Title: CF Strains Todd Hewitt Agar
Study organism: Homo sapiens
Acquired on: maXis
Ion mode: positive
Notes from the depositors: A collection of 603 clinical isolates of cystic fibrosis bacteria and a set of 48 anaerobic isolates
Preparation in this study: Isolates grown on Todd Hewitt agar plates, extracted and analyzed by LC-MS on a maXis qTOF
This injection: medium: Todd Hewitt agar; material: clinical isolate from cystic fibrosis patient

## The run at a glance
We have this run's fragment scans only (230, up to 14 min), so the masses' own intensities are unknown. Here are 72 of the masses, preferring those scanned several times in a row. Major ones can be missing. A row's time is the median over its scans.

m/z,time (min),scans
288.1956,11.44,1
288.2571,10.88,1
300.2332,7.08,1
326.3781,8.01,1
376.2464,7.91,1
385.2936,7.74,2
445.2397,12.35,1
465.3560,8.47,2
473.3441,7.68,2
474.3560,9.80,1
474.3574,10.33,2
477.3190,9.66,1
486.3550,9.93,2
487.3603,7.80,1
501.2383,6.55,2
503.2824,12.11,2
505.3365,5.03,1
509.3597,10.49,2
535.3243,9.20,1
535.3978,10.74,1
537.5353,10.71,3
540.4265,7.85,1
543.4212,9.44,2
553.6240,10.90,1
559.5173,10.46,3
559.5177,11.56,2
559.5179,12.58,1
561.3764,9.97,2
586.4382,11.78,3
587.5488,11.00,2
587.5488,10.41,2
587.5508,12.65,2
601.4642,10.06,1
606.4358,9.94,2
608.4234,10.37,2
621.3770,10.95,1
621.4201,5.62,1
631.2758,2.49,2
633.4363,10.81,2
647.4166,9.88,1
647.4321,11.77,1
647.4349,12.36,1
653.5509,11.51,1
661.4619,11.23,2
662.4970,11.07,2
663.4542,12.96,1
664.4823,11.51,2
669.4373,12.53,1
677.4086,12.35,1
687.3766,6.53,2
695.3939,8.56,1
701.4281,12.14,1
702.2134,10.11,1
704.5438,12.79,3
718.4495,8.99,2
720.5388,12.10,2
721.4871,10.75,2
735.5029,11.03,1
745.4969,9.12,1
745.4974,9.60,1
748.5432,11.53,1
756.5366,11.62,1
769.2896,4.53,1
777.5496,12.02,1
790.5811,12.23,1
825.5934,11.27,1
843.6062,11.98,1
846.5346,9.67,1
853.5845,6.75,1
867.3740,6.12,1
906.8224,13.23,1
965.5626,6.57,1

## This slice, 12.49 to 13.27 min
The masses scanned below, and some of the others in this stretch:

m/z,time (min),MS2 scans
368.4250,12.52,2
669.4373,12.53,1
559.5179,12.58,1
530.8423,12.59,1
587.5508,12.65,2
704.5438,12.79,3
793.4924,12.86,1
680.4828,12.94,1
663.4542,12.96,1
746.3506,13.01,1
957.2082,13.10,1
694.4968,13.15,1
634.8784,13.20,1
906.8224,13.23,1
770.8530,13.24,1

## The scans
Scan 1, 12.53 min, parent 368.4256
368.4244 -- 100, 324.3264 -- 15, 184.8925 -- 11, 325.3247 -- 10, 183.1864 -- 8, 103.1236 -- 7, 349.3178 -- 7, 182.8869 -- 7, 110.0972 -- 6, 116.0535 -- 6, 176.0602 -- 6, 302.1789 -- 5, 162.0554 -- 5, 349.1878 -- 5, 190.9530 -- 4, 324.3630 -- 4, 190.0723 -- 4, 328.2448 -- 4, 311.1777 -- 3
Tentative composition C25H54N+. This scan alone may not settle the call.

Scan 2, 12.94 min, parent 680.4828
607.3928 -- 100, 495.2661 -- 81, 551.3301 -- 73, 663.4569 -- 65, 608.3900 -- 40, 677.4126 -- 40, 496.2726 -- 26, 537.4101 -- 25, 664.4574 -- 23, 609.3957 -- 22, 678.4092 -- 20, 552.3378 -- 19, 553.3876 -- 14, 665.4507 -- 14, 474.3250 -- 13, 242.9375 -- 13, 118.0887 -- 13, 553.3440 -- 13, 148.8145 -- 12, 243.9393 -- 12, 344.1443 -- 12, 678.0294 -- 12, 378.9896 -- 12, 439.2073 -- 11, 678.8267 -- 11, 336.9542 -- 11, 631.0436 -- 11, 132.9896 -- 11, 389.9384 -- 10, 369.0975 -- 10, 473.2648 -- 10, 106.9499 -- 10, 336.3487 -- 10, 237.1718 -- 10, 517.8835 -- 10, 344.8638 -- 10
Likely Tris(2,4-di-tert-butylphenyl)phosphate, CC(C)(C)c1ccc(OP(=O)(Oc2ccc(C(C)(C)C)cc2C(C)(C)C)Oc2ccc(C(C)(C)C)cc2C(C)(C)C)c(C(C)(C)C)c1 (C42H63O4P, [M+NH4]+). Estimated probability 0.73. Likely class: Organic phosphoric acids and derivatives. This scan alone may not settle the call.
Annotated peaks:
  495.2661 C30H40O4P+
  537.4101 C39H53O+
  551.3301 C34H48O4P+
  553.3440 C34H50O4P+
  607.3928 C38H56O4P+ (C4H11N lost)
  663.4569 C42H64O4P+ (NH3 lost)
Ranked candidates for C42H63O4P [M+NH4]+:
  0.73 Tris(2,4-di-tert-butylphenyl)phosphate, CC(C)(C)c1ccc(OP(=O)(Oc2ccc(C(C)(C)C)cc2C(C)(C)C)Oc2ccc(C(C)(C)C)cc2C(C)(C)C)c(C(C)(C)C)c1
  0.27 other

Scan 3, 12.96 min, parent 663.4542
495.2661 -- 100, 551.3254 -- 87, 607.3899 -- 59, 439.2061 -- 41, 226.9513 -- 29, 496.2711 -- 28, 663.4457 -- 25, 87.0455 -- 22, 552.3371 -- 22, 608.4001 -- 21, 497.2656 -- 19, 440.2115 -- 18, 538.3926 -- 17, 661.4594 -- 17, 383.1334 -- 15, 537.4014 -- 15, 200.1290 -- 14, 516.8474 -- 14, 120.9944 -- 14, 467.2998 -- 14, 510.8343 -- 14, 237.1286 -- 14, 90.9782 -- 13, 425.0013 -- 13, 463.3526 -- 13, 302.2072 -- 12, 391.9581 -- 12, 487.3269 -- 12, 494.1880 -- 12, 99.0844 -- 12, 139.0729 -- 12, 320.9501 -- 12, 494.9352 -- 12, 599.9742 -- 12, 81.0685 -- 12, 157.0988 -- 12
Appears at about the same time as scan 2, and together they fit one molecule, C42H63O4P, as [M+NH4]+ there and [M+H]+ here. Tentatively Tris(2,4-di-tert-butylphenyl)phosphate, CC(C)(C)c1ccc(OP(=O)(Oc2ccc(C(C)(C)C)cc2C(C)(C)C)Oc2ccc(C(C)(C)C)cc2C(C)(C)C)c(C(C)(C)C)c1 or a related isomer (C42H63O4P, [M+H]+).

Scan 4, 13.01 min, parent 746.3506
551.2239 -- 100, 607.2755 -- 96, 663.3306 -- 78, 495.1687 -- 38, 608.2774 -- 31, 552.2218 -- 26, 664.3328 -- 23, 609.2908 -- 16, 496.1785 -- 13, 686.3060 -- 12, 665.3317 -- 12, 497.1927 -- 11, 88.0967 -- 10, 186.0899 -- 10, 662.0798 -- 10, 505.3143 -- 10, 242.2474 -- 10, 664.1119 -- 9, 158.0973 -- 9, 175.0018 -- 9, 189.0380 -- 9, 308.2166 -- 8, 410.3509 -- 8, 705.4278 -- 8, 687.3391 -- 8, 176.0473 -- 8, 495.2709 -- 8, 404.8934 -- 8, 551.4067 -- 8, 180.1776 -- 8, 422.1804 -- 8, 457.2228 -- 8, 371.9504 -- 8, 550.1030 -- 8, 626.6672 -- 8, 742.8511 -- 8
Formula candidates: C42H52NO11+ 0.09.

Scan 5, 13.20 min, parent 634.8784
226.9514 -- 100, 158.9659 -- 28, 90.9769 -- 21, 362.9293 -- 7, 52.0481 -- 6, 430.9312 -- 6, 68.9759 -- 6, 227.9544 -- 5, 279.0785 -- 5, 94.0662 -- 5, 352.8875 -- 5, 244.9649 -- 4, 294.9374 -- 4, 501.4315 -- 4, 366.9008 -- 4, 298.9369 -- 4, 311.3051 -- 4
Likely salt cluster ion. This scan alone may not settle the call. Estimated probability 0.78.

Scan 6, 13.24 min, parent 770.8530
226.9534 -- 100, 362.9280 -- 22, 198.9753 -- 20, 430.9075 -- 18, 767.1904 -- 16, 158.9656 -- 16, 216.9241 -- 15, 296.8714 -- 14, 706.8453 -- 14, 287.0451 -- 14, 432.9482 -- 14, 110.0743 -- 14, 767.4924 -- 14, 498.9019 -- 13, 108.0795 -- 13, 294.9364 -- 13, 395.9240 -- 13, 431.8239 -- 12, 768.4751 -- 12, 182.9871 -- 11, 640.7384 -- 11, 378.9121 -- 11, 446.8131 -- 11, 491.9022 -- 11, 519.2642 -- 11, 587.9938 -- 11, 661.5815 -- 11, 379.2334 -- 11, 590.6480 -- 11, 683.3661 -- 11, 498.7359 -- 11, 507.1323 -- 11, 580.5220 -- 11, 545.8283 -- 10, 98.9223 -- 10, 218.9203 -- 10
Likely salt cluster ion. This scan alone may not settle the call. Estimated probability 0.88.

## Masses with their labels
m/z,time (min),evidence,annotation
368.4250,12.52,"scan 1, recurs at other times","tentatively C25H54N+ (perhaps background, or a peak's tail)"
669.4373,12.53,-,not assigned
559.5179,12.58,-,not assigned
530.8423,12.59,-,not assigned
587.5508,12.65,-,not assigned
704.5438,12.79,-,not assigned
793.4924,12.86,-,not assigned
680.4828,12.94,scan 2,"likely Tris(2,4-di-tert-butylphenyl)phosphate, C42H63O4P [M+NH4]+, usually a lab contaminant"
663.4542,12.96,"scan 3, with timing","probably [M+H]+ of the molecule that gives 680.4828 (likely Tris(2,4-di-tert-butylphenyl)phosphate), usually a lab contaminant"
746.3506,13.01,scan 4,not assigned
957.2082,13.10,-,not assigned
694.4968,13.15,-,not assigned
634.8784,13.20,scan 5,probably a salt cluster ion
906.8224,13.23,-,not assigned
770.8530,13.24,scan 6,probably a salt cluster ion

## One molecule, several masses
- At 12.94 min, 2 masses probably come from one molecule, likely Tris(2,4-di-tert-butylphenyl)phosphate (C42H63O4P), usually a lab contaminant: 680.4828 [M+NH4]+ and 663.4542 [M+H]+.